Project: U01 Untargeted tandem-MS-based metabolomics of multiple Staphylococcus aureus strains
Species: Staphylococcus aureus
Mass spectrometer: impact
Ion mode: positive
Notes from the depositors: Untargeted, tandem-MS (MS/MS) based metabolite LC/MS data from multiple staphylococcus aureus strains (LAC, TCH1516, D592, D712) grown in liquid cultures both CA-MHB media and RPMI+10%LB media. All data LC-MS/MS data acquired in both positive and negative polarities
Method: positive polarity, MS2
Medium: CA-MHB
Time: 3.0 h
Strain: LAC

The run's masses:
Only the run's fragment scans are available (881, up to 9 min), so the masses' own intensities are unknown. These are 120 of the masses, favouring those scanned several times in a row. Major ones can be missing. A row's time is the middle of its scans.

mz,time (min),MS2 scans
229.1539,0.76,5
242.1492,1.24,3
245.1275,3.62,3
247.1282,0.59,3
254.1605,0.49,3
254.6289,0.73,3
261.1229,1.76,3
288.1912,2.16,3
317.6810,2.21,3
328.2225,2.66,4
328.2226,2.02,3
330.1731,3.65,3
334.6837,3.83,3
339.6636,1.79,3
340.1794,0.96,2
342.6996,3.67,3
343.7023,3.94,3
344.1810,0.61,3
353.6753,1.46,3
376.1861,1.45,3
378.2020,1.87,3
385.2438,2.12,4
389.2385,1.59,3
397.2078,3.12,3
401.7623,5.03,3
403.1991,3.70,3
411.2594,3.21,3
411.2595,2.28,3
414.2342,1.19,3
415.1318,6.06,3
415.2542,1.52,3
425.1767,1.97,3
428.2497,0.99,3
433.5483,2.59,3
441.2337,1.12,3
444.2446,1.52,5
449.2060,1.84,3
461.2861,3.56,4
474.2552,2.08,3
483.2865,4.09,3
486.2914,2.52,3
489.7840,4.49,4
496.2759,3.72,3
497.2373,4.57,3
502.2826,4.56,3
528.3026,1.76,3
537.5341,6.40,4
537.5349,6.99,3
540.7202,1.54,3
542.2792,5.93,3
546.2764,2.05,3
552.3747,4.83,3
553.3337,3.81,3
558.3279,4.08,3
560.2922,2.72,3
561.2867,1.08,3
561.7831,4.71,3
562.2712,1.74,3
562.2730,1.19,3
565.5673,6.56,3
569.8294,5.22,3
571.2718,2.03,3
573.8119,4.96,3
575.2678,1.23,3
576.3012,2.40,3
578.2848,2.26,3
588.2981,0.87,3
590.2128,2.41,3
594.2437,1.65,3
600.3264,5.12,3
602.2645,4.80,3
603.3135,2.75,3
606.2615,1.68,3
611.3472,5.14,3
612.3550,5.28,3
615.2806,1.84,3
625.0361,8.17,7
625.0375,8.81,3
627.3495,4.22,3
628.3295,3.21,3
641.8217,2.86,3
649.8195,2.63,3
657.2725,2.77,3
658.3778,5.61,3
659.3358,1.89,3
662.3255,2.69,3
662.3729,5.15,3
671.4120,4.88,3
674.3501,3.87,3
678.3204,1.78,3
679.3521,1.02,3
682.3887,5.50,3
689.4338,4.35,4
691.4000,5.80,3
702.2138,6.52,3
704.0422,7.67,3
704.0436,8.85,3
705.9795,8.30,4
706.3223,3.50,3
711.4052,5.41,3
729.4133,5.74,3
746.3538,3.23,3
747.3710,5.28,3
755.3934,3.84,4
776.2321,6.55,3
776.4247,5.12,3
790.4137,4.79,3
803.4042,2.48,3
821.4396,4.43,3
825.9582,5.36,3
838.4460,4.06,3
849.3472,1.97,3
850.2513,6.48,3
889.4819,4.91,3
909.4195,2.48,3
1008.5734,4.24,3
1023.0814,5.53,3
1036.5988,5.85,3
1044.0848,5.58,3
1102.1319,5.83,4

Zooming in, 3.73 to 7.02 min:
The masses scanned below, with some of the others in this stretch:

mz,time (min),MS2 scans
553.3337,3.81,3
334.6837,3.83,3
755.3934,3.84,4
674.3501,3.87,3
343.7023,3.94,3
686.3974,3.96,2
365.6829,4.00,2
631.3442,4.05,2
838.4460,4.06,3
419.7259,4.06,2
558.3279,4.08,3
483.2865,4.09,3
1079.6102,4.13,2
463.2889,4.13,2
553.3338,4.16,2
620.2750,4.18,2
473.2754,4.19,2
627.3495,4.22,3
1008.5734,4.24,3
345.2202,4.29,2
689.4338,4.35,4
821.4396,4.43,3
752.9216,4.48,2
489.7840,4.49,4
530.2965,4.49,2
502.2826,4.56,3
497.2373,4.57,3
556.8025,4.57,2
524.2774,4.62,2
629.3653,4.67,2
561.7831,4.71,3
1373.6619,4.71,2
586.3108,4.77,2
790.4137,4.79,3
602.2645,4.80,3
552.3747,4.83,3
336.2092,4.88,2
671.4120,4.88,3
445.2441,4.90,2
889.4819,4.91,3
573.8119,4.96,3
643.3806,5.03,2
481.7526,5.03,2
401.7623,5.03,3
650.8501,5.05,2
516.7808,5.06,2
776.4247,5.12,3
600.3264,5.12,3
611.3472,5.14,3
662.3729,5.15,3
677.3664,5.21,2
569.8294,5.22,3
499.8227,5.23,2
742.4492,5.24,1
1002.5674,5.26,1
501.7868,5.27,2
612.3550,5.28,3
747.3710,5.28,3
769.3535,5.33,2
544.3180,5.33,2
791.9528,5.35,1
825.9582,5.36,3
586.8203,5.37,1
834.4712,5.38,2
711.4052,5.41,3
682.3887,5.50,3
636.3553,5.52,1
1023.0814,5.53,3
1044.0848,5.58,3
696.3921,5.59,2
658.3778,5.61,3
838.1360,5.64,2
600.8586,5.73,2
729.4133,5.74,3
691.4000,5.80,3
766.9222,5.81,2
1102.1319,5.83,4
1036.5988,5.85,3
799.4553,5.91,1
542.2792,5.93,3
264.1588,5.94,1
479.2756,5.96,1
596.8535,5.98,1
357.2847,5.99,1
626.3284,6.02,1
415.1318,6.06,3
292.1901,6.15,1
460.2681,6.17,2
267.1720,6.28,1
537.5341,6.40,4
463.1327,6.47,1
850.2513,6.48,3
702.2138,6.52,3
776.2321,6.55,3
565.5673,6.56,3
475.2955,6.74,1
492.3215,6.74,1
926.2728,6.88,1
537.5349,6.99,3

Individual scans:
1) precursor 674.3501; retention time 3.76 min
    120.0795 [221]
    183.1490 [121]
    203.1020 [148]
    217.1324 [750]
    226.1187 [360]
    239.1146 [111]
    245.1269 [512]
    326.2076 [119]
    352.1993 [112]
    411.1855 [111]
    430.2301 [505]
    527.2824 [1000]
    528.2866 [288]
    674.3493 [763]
[M+H]+ of C32H47N7O9; probably CC(C)C(NC(=O)C(CO)NC(=O)C(CCC(N)=O)NC(=O)C1CCCN1C(=O)C1CCCN1C(=O)C(N)Cc1ccccc1)C(=O)O or a near isomer. (p = 0.72).
Annotated peaks:
- 120.0795 C8H10N+
- 183.1490 C10H19N2O+
- 217.1324 C13H17N2O+
- 245.1269 C14H17N2O2+
- 352.1993 C21H26N3O2+
- 411.1855 C18H27N4O7+
- 674.3493 C32H48N7O9+ (precursor)

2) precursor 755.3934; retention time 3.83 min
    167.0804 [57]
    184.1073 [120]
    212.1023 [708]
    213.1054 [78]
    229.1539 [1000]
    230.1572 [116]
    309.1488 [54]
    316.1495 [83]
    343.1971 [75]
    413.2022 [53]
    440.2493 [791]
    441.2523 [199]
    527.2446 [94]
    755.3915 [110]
C33H55N8O12+; most likely C33H54N8O12 as [M+H]+. No structure assigned. (p = 0.86).
Annotated peaks:
- 167.0804 C8H11N2O2+
- 184.1073 C8H14N3O2+
- 212.1023 C9H14N3O3+
- 229.1539 C11H21N2O3+
- 755.3915 C33H55N8O12+ (precursor)

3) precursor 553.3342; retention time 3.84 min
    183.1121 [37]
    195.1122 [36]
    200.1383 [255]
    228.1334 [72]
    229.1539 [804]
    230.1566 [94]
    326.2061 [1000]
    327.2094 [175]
Tentatively CCC(C)C(NC(=O)C(N)CC(N)=O)C(=O)N1CCCC1C(=O)N1CCCC1C(=O)NC(CC(C)C)C(=O)O or a related isomer (C26H44N6O7, [M+H]+). (p = 0.52).
Annotated peaks:
- 200.1383 C9H18N3O2+
- 228.1334 C10H18N3O3+
- 229.1539 C11H21N2O3+
- 326.2061 C16H28N3O4+

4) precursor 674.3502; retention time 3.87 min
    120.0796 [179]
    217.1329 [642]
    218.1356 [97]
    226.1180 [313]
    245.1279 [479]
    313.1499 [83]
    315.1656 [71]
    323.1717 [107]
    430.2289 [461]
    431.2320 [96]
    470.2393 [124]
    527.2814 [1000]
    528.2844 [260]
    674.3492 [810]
[M+H]+ of C32H47N7O9; probably CC(C)C(NC(=O)C(CO)NC(=O)C(CCC(N)=O)NC(=O)C1CCCN1C(=O)C1CCCN1C(=O)C(N)Cc1ccccc1)C(=O)O or a near isomer. (p = 0.74).
Annotated peaks:
- 120.0796 C8H10N+
- 217.1329 C13H17N2O+
- 226.1180 C10H16N3O3+
- 245.1279 C14H17N2O2+
- 674.3492 C32H48N7O9+ (precursor)

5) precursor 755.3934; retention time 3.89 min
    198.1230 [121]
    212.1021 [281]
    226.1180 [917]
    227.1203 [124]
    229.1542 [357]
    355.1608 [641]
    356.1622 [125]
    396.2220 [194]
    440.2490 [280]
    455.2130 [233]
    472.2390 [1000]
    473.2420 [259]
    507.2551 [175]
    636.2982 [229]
C33H55N8O12+; most likely C33H54N8O12 as [M+H]+. No structure assigned. (p = 0.79).
Annotated peaks:
- 198.1230 C9H16N3O2+
- 212.1021 C9H14N3O3+
- 226.1180 C10H16N3O3+
- 229.1542 C11H21N2O3+

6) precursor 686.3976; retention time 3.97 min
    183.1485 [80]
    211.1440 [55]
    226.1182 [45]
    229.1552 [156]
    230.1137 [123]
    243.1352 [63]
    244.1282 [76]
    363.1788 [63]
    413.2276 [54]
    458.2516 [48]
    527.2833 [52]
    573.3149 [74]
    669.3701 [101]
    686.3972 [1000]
C33H52N9O7+; most likely C33H51N9O7 as [M+H]+. No structure assigned. (p = 0.83).
Possible structures for C33H51N9O7 [M+H]+ (probability):
- CCC(C)C(NC(=O)C1CCCN1C(=O)C(Cc1ccccc1)NC(=O)C1CCCN1C(=O)CNC(=O)C(N)CCCNC(=N)N)C(=O)O: 46%
- none of these: 54%
Annotated peaks:
- 183.1485 C10H19N2O+
- 211.1440 C11H19N2O2+
- 226.1182 C10H16N3O3+
- 229.1552 C11H21N2O3+
- 527.2833 C28H39N4O6+
- 669.3701 C33H49N8O7+ loss of NH3
- 686.3972 C33H52N9O7+ (precursor)

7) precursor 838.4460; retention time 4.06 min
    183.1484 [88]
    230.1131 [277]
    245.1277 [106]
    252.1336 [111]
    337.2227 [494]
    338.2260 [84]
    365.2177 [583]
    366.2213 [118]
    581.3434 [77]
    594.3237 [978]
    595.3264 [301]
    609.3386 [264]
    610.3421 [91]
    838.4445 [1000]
Tentatively CCC(C)C(NC(=O)C1CCCN1C(=O)CNC(=O)C1CCCN1C(=O)C(Cc1ccccc1)NC(=O)C1CCCN1)C(=O)N1CCCC1C(=O)NC(CC(N)=O)C(=O)O or a related isomer (C41H59N9O10, [M+H]+). (p = 0.52).
Annotated peaks:
- 183.1484 C10H19N2O+
- 245.1277 C14H17N2O2+
- 252.1336 C12H18N3O3+
- 838.4445 C41H60N9O10+ (precursor)

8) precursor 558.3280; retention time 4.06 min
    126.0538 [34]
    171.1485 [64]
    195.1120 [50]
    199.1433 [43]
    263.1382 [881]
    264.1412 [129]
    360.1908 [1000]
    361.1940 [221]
[M+H]+ of C29H43N5O6; probably CC(C)C(N)C(=O)NC(C(=O)N1CCCC1C(=O)N1CCCC1C(=O)NC(Cc1ccccc1)C(=O)O)C(C)C or a near isomer. (p = 0.79).
Annotated peaks:
- 171.1485 C9H19N2O+
- 195.1120 C10H15N2O2+
- 199.1433 C10H19N2O2+
- 263.1382 C14H19N2O3+
- 360.1908 C19H26N3O4+

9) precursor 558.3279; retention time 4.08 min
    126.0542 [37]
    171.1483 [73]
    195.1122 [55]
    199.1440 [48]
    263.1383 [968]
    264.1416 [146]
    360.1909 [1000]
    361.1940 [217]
[M+H]+ of C29H43N5O6; probably CC(C)C(N)C(=O)NC(C(=O)N1CCCC1C(=O)N1CCCC1C(=O)NC(Cc1ccccc1)C(=O)O)C(C)C or a near isomer. (p = 0.79).
Annotated peaks:
- 171.1483 C9H19N2O+
- 195.1122 C10H15N2O2+
- 199.1440 C10H19N2O2+
- 263.1383 C14H19N2O3+
- 360.1909 C19H26N3O4+

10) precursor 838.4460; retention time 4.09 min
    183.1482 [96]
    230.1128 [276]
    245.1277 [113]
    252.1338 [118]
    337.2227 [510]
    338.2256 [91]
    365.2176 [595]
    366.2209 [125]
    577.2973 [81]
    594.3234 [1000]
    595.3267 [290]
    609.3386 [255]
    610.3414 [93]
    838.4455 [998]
Tentatively CCC(C)C(NC(=O)C1CCCN1C(=O)CNC(=O)C1CCCN1C(=O)C(Cc1ccccc1)NC(=O)C1CCCN1)C(=O)N1CCCC1C(=O)NC(CC(N)=O)C(=O)O or a related isomer (C41H59N9O10, [M+H]+). (p = 0.52).
Annotated peaks:
- 183.1482 C10H19N2O+
- 245.1277 C14H17N2O2+
- 252.1338 C12H18N3O3+
- 838.4455 C41H60N9O10+ (precursor)

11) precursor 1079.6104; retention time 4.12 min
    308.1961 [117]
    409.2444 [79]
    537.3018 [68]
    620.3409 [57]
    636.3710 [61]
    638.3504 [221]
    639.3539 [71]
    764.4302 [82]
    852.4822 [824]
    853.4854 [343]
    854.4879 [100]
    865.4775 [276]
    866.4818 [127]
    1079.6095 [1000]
Tentatively CCC(C)C(NC(=O)C(N)CC(N)=O)C(=O)N1CCCC1C(=O)N1CCCC1C(=O)NC(CC(C)C)C(=O)NC(C(=O)NC(CCC(N)=O)C(=O)NC(C(=O)N1CCCC1C(=O)NC(C(=O)O)C(C)C)C(C)O)C(C)O or a related isomer (C49H82N12O15, [M+H]+). (p = 0.51).
Possible structures for C49H82N12O15 [M+H]+ (probability):
- CCC(C)C(NC(=O)C(N)CC(N)=O)C(=O)N1CCCC1C(=O)N1CCCC1C(=O)NC(CC(C)C)C(=O)NC(C(=O)NC(CCC(N)=O)C(=O)NC(C(=O)N1CCCC1C(=O)NC(C(=O)O)C(C)C)C(C)O)C(C)O: 34%
- CC(C)CC(NC(=O)C1CCCN1C(=O)C1CCCN1C(=O)C(CC(C)C)NC(=O)C(N)CC(N)=O)C(=O)NC(C(=O)NC(CCC(N)=O)C(=O)NC(C(=O)N1CCCC1C(=O)NC(C(=O)O)C(C)C)C(C)O)C(C)O (in silico): 3%
- none of these: 63%
Annotated peaks:
- 308.1961 C16H26N3O3+
- 1079.6095 C49H83N12O15+ (precursor)

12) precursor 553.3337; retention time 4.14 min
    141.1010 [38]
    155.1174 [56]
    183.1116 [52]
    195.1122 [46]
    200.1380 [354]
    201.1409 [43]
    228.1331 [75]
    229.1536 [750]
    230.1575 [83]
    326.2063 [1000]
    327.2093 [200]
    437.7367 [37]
Tentatively CCC(C)C(NC(=O)C(N)CC(N)=O)C(=O)N1CCCC1C(=O)N1CCCC1C(=O)NC(CC(C)C)C(=O)O or a related isomer (C26H44N6O7, [M+H]+). (p = 0.53).
Annotated peaks:
- 155.1174 C8H15N2O+
- 183.1116 C9H15N2O2+
- 195.1122 C10H15N2O2+
- 200.1380 C9H18N3O2+
- 228.1331 C10H18N3O3+
- 229.1536 C11H21N2O3+
- 326.2063 C16H28N3O4+

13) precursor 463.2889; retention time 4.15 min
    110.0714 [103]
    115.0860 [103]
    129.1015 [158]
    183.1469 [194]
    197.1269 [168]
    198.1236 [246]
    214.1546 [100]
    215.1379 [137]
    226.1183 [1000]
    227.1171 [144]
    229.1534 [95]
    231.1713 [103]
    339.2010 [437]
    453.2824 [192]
Small ions: 115.0860 C5H11N2O+.

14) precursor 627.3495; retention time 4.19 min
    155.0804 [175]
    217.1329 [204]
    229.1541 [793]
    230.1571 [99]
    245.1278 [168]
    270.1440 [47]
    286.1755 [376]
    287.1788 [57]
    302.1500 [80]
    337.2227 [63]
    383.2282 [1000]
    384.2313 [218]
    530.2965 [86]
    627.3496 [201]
[M+H]+ of C32H46N6O7; probably Isoleucine, L-prolyl-phenylalanyl-prolylglycyl-prolyl-, CCC(C)C(NC(=O)C1CCCN1C(=O)CNC(=O)C1CCCN1C(=O)C(Cc1ccccc1)NC(=O)C1CCCN1)C(=O)O or a near isomer. (p = 0.71). Class: Polypeptides.
Annotated peaks:
- 155.0804 C7H11N2O2+
- 217.1329 C13H17N2O+
- 229.1541 C11H21N2O3+
- 245.1278 C14H17N2O2+
- 270.1440 C12H20N3O4+
- 286.1755 C13H24N3O4+
- 530.2965 C27H40N5O6+ loss of C5H7NO
- 627.3496 C32H47N6O7+ (precursor)

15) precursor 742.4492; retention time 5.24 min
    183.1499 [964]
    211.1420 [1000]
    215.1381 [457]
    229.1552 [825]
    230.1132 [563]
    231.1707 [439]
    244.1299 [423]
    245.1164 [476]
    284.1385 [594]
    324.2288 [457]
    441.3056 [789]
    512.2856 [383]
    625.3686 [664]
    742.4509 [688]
Tentatively CCC(C)C(NC(=O)C(NC(=O)C1CCCN1C(=O)C(Cc1ccccc1)NC(=O)C1CCCN1C(=O)CN)C(C)CC)C(=O)NC(C(=O)O)C(C)C or a related isomer (C38H59N7O8, [M+H]+). (p = 0.52).
Possible structures for C38H59N7O8 [M+H]+ (probability):
- CCC(C)C(NC(=O)C(NC(=O)C1CCCN1C(=O)C(Cc1ccccc1)NC(=O)C1CCCN1C(=O)CN)C(C)CC)C(=O)NC(C(=O)O)C(C)C: 23%
- CCC(C)C(NC(=O)C1CCCN1C(=O)C(Cc1ccccc1)NC(=O)C1CCCN1C(=O)CN)C(=O)NC(CC(C)C)C(=O)NC(C(=O)O)C(C)C: 16%
- none of these: 61%
Annotated peaks:
- 183.1499 C10H19N2O+
- 211.1420 C11H19N2O2+
- 215.1381 C10H19N2O3+
- 229.1552 C11H21N2O3+
- 231.1707 C11H23N2O3+
- 245.1164 C15H17O3+
- 284.1385 C16H18N3O2+
- 512.2856 C27H38N5O5+
- 742.4509 C38H60N7O8+ (precursor)

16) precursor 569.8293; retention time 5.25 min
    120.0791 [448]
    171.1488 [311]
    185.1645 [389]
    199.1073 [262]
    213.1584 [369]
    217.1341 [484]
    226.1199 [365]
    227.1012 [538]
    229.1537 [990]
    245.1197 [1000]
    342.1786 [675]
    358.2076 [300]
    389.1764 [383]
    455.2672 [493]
No annotation.

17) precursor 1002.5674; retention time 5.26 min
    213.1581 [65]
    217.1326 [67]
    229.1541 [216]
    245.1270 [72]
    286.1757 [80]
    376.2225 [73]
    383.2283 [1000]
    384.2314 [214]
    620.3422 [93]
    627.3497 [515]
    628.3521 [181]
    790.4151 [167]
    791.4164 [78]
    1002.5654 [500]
C52H76N9O11+; most likely C52H75N9O11 as [M+H]+. No structure assigned. (p = 0.88).
Annotated peaks:
- 213.1581 C11H21N2O2+
- 217.1326 C13H17N2O+
- 229.1541 C11H21N2O3+
- 245.1270 C14H17N2O2+
- 1002.5654 C52H76N9O11+ (precursor)

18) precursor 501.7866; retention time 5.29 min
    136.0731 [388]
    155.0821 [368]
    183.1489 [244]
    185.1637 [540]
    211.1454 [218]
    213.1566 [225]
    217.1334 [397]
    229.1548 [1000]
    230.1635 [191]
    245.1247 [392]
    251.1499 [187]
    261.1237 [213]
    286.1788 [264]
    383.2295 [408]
Unassigned.

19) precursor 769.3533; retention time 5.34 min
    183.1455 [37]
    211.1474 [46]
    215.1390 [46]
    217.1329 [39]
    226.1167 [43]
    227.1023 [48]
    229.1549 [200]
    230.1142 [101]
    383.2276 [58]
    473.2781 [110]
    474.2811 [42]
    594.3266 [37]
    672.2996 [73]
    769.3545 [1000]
C39H50N6NaO9+; most likely C39H50N6O9 as [M+Na]+. No structure assigned. (p = 0.88). Class: Polypeptides. This ion alone may not settle the call.
Annotated peaks:
- 183.1455 C8H20N2NaO+
- 211.1474 C16H19+
- 217.1329 C13H17N2O+
- 769.3545 C39H50N6NaO9+ (precursor)

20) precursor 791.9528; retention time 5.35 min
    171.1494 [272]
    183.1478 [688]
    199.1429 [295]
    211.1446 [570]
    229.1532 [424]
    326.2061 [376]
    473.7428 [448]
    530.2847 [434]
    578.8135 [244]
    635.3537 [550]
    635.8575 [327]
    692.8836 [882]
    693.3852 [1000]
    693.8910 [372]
Small ions: 171.1494 C9H19N2O+.

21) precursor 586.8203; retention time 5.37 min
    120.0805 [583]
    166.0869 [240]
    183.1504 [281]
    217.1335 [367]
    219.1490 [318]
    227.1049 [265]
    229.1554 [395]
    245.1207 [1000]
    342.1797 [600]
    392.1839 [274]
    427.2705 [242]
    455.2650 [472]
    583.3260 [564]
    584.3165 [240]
Small ions: 120.0805 C8H10N+. Possible markers: 120.0805 (phenylalanine immonium).

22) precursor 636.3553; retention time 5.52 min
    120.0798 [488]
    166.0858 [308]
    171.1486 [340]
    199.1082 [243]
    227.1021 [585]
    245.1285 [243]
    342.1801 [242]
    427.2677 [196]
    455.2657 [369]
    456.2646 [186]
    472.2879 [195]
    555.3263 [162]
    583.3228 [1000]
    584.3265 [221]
Tentative composition C30H54NO13+. This spectrum alone may not be enough to confirm it.

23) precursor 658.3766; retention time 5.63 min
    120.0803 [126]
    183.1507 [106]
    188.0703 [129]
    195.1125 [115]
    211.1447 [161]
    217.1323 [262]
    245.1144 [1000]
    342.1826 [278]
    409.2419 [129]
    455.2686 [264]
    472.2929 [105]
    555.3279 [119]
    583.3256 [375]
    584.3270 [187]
Small ions: 120.0803 C8H10N+.

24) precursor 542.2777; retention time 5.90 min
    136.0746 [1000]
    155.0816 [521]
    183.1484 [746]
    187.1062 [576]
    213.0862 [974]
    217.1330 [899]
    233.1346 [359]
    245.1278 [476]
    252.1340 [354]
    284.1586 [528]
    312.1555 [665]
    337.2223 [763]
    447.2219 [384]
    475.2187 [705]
No confident match or formula.

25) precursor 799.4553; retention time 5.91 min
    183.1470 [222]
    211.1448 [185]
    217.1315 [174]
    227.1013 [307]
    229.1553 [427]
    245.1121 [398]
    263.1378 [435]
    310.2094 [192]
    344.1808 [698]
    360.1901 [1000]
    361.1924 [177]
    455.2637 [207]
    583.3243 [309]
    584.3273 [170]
No annotation.

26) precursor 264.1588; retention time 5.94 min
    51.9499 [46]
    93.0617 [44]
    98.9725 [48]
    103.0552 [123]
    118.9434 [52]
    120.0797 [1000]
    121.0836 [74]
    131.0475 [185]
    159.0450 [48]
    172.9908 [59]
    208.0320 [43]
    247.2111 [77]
C15H22NO3+; most likely C15H21NO3 as [M+H]+. No structure assigned. This scan alone may not settle the call. (p = 0.92).
Possible structures for C15H21NO3 [M+H]+ (probability):
- Phe-C6:0, CCCCCC(=O)NC(Cc1ccccc1)C(=O)O: 12%
- none of these: 88%
Annotated peaks:
- 120.0797 C8H10N+
- 131.0475 C9H7O+

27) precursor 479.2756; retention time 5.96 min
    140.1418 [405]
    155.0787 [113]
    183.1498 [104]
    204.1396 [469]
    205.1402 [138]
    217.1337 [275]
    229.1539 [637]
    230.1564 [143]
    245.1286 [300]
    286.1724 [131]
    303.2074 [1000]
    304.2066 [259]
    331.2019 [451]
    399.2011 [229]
Small ions: 140.1418 C9H18N+.

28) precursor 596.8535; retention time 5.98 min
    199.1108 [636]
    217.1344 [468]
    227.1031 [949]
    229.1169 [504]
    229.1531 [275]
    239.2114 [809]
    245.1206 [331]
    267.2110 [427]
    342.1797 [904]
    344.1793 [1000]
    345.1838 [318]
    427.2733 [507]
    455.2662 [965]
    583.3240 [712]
No annotation.

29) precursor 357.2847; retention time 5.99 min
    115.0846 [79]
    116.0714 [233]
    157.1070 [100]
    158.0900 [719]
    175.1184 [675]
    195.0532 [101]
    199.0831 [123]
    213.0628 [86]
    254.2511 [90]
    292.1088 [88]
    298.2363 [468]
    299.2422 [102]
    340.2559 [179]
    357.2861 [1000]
Composition C18H37N4O3+; not identified further. (p = 0.99).
Annotated peaks:
- 115.0846 C5H11N2O+
- 116.0714 C5H10NO2+
- 157.1070 C6H13N4O+
- 175.1184 C6H15N4O2+
- 298.2363 C17H32NO3+ loss of CH5N3
- 340.2559 C18H34N3O3+ loss of NH3
- 357.2861 C18H37N4O3+ (precursor)

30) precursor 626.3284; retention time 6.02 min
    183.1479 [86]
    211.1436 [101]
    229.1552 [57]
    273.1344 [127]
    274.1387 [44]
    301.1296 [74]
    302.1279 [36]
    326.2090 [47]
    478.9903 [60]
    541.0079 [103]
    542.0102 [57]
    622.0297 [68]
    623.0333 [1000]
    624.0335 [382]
C31H44N7O7+; most likely C31H43N7O7 as [M+H]+. No structure assigned. Much of the strong signal is not assigned to this ion.

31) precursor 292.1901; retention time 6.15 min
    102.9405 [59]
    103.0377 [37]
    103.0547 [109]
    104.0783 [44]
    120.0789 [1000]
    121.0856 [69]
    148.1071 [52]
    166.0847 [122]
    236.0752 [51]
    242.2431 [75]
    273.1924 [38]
[M+H]+ of C17H25NO3; best candidate, uncertain: Phe-C8:0, CCCCCCCC(=O)NC(Cc1ccccc1)C(=O)O. (p = 0.60). Class: Carboxylic acids and derivatives.
Possible structures for C17H25NO3 [M+H]+ (probability):
- Phe-C8:0, CCCCCCCC(=O)NC(Cc1ccccc1)C(=O)O: 60%
- none of these: 40%
Annotated peaks:
- 103.0547 C8H7+
- 120.0789 C8H10N+
- 121.0856 C5H13O3+
- 166.0847 C9H12NO2+

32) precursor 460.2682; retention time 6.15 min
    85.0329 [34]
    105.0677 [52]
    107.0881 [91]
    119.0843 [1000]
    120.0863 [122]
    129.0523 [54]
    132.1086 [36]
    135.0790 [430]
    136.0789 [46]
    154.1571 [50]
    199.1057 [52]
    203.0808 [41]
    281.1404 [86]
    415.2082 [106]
Composition C26H38NO6+; not identified further. This scan alone may not settle the call. (p = 0.95).
Annotated peaks:
- 119.0843 C9H11+
- 135.0790 C9H11O+
- 154.1571 C10H20N+
- 415.2082 C24H31O6+ loss of C2H7N

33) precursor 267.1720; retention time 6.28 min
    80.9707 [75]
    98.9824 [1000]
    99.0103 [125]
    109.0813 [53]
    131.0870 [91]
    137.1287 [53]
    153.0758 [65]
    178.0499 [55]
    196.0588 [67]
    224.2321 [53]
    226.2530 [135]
C12H28O4P+; most likely C12H27O4P as [M+H]+. No structure assigned. (p = 0.85). Class: Organic phosphoric acids and derivatives.
Possible structures for C12H27O4P [M+H]+ (probability):
- Triisobutyl phosphate, CC(C)COP(=O)(OCC(C)C)OCC(C)C: 13%
- Tributyl phosphate, CCCCOP(=O)(OCCCC)OCCCC: 6%
- none of these: 81%
Annotated peaks:
- 98.9824 H4O4P+

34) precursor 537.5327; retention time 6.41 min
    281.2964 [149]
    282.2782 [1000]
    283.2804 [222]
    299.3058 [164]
Tentatively N-[2-(hexadecanoylamino)ethyl]hexadecanamide, CCCCCCCCCCCCCCCC(=O)NCCNC(=O)CCCCCCCCCCCCCCC or a related isomer (C34H68N2O2, [M+H]+). (p = 0.68).
Annotated peaks:
- 282.2782 C18H36NO+
- 299.3058 C18H39N2O+

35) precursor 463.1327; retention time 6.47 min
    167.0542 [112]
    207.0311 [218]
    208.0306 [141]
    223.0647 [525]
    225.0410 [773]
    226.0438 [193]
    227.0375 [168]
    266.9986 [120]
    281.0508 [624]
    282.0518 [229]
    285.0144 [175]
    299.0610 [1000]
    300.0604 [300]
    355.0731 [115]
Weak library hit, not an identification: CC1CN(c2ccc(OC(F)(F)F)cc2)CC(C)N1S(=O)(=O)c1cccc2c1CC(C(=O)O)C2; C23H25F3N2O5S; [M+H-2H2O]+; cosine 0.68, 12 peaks.

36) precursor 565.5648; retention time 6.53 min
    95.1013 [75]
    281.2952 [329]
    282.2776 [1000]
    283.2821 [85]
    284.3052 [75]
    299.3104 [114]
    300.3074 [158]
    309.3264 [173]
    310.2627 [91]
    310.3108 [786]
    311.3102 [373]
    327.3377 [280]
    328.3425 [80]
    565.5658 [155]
[M+H]+ of C36H72N2O2; probably N-[2-(hexadecanoylamino)ethyl]octadecanamide, CCCCCCCCCCCCCCCCCC(=O)NCCNC(=O)CCCCCCCCCCCCCCC or a near isomer. (p = 0.71).
Annotated peaks:
- 281.2952 C18H37N2+
- 282.2776 C18H36NO+
- 309.3264 C20H41N2+
- 310.3108 C20H40NO+
- 327.3377 C20H43N2O+
- 565.5658 C36H73N2O2+ (precursor)

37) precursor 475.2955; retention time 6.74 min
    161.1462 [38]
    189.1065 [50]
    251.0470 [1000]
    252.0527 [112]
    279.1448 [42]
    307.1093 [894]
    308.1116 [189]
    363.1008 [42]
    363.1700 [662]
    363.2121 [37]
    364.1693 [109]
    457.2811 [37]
C28H44O4P+; most likely C28H43O4P as [M+H]+. No structure assigned. (p = 0.89). Class: Organic phosphoric acids and derivatives.
Annotated peaks:
- 307.1093 C16H20O4P+
- 363.1700 C20H28O4P+

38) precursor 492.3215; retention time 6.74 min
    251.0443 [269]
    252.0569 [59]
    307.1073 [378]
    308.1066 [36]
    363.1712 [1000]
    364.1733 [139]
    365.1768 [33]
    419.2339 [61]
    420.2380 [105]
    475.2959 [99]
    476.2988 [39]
Elutes with scan 37, and together they fit one molecule, C28H43O4P, as [M+H]+ there and [M+NH4]+ here. [M+NH4]+ of C28H43O4P; best candidate, uncertain: bis(2,4-ditert-butylphenyl) hydrogen phosphate, CC(C)(C)c1ccc(OP(=O)(O)Oc2ccc(C(C)(C)C)cc2C(C)(C)C)c(C(C)(C)C)c1. (p = 0.62).
Possible structures for C28H43O4P [M+NH4]+ (probability):
- bis(2,4-ditert-butylphenyl) hydrogen phosphate, CC(C)(C)c1ccc(OP(=O)(O)Oc2ccc(C(C)(C)C)cc2C(C)(C)C)c(C(C)(C)C)c1: 62%
- bis(2,6-ditert-butylphenyl) hydrogen phosphate, CC(C)(C)c1cccc(C(C)(C)C)c1OP(=O)(O)Oc1c(C(C)(C)C)cccc1C(C)(C)C: 4%
- bis(3,5-ditert-butylphenyl) hydrogen phosphate, CC(C)(C)c1cc(OP(=O)(O)Oc2cc(C(C)(C)C)cc(C(C)(C)C)c2)cc(C(C)(C)C)c1: 3%
- none of these: 31%
Annotated peaks:
- 251.0443 C12H12O4P+
- 307.1073 C16H20O4P+
- 363.1712 C20H28O4P+
- 419.2339 C24H36O4P+ loss of C4H11N
- 475.2959 C28H44O4P+ loss of NH3

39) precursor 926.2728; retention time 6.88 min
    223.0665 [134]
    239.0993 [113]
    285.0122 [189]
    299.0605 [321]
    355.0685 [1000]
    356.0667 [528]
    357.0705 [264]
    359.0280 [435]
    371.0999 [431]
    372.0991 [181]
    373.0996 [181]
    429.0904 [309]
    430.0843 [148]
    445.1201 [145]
Likely siloxane background ion. (p = 0.95)

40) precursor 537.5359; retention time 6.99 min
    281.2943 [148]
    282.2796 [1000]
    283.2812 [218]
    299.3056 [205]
Tentatively N-[2-(hexadecanoylamino)ethyl]hexadecanamide, CCCCCCCCCCCCCCCC(=O)NCCNC(=O)CCCCCCCCCCCCCCC or a related isomer (C34H68N2O2, [M+H]+). This scan alone may not settle the call. (p = 0.70).
Annotated peaks:
- 281.2943 C18H37N2+
- 282.2796 C18H36NO+
- 299.3056 C18H39N2O+

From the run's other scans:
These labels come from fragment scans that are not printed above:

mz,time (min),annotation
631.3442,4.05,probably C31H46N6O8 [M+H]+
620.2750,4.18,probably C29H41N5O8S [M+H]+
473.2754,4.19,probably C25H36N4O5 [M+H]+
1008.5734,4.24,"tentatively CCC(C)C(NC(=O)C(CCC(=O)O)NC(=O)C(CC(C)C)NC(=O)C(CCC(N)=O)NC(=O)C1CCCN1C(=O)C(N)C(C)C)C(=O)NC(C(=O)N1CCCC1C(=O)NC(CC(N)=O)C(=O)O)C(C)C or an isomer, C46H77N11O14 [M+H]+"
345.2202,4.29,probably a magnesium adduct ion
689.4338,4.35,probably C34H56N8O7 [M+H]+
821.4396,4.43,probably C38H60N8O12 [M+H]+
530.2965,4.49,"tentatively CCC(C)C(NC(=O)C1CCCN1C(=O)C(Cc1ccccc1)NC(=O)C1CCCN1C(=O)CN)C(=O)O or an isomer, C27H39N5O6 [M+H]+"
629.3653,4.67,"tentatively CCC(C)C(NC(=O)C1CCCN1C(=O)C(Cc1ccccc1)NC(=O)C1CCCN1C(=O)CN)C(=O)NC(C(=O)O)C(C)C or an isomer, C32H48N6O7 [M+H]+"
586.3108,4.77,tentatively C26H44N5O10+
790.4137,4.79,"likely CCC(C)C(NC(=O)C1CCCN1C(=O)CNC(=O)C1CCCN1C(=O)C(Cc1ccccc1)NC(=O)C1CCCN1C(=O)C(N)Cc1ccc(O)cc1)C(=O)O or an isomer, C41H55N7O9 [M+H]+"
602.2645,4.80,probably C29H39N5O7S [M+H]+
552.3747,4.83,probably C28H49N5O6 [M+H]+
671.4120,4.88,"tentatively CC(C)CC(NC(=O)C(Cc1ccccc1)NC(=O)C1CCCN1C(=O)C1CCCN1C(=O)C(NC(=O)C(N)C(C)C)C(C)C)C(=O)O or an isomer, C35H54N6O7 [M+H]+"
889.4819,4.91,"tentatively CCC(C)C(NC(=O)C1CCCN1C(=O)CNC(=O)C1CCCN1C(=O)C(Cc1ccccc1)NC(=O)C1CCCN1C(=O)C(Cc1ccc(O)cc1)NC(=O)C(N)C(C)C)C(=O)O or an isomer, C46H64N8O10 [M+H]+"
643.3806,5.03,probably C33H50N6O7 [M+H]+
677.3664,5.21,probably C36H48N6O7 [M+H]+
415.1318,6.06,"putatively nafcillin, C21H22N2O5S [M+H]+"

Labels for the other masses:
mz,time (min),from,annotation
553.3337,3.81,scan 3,"tentatively CCC(C)C(NC(=O)C(N)CC(N)=O)C(=O)N1CCCC1C(=O)N1CCCC1C(=O)NC(CC(C)C)C(=O)O or an isomer, C26H44N6O7 [M+H]+"
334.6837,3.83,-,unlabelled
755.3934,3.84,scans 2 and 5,probably C33H54N8O12 [M+H]+
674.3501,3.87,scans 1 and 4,"likely CC(C)C(NC(=O)C(CO)NC(=O)C(CCC(N)=O)NC(=O)C1CCCN1C(=O)C1CCCN1C(=O)C(N)Cc1ccccc1)C(=O)O or an isomer, C32H47N7O9 [M+H]+"
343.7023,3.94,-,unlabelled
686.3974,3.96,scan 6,probably C33H51N9O7 [M+H]+
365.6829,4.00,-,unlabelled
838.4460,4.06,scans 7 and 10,"tentatively CCC(C)C(NC(=O)C1CCCN1C(=O)CNC(=O)C1CCCN1C(=O)C(Cc1ccccc1)NC(=O)C1CCCN1)C(=O)N1CCCC1C(=O)NC(CC(N)=O)C(=O)O or an isomer, C41H59N9O10 [M+H]+"
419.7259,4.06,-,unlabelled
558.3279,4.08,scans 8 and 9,"likely CC(C)C(N)C(=O)NC(C(=O)N1CCCC1C(=O)N1CCCC1C(=O)NC(Cc1ccccc1)C(=O)O)C(C)C or an isomer, C29H43N5O6 [M+H]+"
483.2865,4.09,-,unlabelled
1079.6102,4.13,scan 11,"tentatively CCC(C)C(NC(=O)C(N)CC(N)=O)C(=O)N1CCCC1C(=O)N1CCCC1C(=O)NC(CC(C)C)C(=O)NC(C(=O)NC(CCC(N)=O)C(=O)NC(C(=O)N1CCCC1C(=O)NC(C(=O)O)C(C)C)C(C)O)C(C)O or an isomer, C49H82N12O15 [M+H]+"
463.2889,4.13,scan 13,unlabelled
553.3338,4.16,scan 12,"tentatively CCC(C)C(NC(=O)C(N)CC(N)=O)C(=O)N1CCCC1C(=O)N1CCCC1C(=O)NC(CC(C)C)C(=O)O or an isomer, C26H44N6O7 [M+H]+"
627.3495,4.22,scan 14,"likely Isoleucine, L-prolyl-phenylalanyl-prolylglycyl-prolyl- or an isomer, C32H46N6O7 [M+H]+"
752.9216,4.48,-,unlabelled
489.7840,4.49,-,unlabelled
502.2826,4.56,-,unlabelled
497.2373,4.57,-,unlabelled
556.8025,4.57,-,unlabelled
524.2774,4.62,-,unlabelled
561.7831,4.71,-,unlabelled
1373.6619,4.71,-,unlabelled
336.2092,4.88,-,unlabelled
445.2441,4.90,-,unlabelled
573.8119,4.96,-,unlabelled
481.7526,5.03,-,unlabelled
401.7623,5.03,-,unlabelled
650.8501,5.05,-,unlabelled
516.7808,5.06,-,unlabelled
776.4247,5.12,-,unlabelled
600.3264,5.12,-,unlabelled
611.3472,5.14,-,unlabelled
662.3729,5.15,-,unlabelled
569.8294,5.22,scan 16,unlabelled
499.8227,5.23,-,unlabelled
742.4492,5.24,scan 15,"tentatively CCC(C)C(NC(=O)C(NC(=O)C1CCCN1C(=O)C(Cc1ccccc1)NC(=O)C1CCCN1C(=O)CN)C(C)CC)C(=O)NC(C(=O)O)C(C)C or an isomer, C38H59N7O8 [M+H]+"
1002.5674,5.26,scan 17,probably C52H75N9O11 [M+H]+
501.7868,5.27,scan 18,unlabelled
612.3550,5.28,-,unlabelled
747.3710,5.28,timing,probably [M+H]+ of the molecule that gives 769.3535 (C39H50N6O9)
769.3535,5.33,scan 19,probably C39H50N6O9 [M+Na]+
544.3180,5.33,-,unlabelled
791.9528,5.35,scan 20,unlabelled
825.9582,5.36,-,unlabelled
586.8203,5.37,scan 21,unlabelled
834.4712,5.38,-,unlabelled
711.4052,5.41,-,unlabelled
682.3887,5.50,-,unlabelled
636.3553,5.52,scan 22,tentatively C30H54NO13+
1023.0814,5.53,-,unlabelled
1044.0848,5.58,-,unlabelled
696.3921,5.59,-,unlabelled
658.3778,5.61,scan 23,unlabelled
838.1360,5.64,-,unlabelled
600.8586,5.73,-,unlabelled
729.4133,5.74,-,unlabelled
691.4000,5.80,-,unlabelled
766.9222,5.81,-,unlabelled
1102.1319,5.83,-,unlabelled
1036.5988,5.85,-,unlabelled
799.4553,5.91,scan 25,unlabelled
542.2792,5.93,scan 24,unlabelled
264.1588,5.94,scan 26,probably C15H21NO3 [M+H]+
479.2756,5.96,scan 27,unlabelled
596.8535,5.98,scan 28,unlabelled
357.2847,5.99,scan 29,C18H37N4O3+
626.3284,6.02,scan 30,probably C31H43N7O7 [M+H]+ (the spectrum may be mixed)
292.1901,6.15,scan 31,"tentatively Phe-C8:0, C17H25NO3 [M+H]+"
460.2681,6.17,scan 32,probably C26H38NO6+
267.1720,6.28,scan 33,probably C12H27O4P [M+H]+
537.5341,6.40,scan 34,"tentatively N-[2-(hexadecanoylamino)ethyl]hexadecanamide or an isomer, C34H68N2O2 [M+H]+, usually a lab contaminant"
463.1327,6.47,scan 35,unlabelled
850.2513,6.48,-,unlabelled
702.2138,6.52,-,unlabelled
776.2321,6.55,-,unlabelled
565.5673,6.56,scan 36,"likely N-[2-(hexadecanoylamino)ethyl]octadecanamide or an isomer, C36H72N2O2 [M+H]+, usually a lab contaminant"
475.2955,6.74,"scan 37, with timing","probably [M+H]+ of the molecule that gives 492.3215 (C28H43O4P), usually a lab contaminant"
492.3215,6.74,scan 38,"tentatively bis(2,4-ditert-butylphenyl) hydrogen phosphate, C28H43O4P [M+NH4]+, usually a lab contaminant"
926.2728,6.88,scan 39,probably a siloxane background ion
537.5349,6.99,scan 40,"tentatively N-[2-(hexadecanoylamino)ethyl]hexadecanamide or an isomer, C34H68N2O2 [M+H]+, usually a lab contaminant"

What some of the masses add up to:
- At 5.33 min, 2 masses probably come from one molecule, C39H50N6O9: 769.3535 [M+Na]+ and 747.3710 [M+H]+.
- At 6.74 min, 2 masses probably come from one molecule, tentatively bis(2,4-ditert-butylphenyl) hydrogen phosphate (C28H43O4P), usually a lab contaminant: 492.3215 [M+NH4]+ and 475.2955 [M+H]+.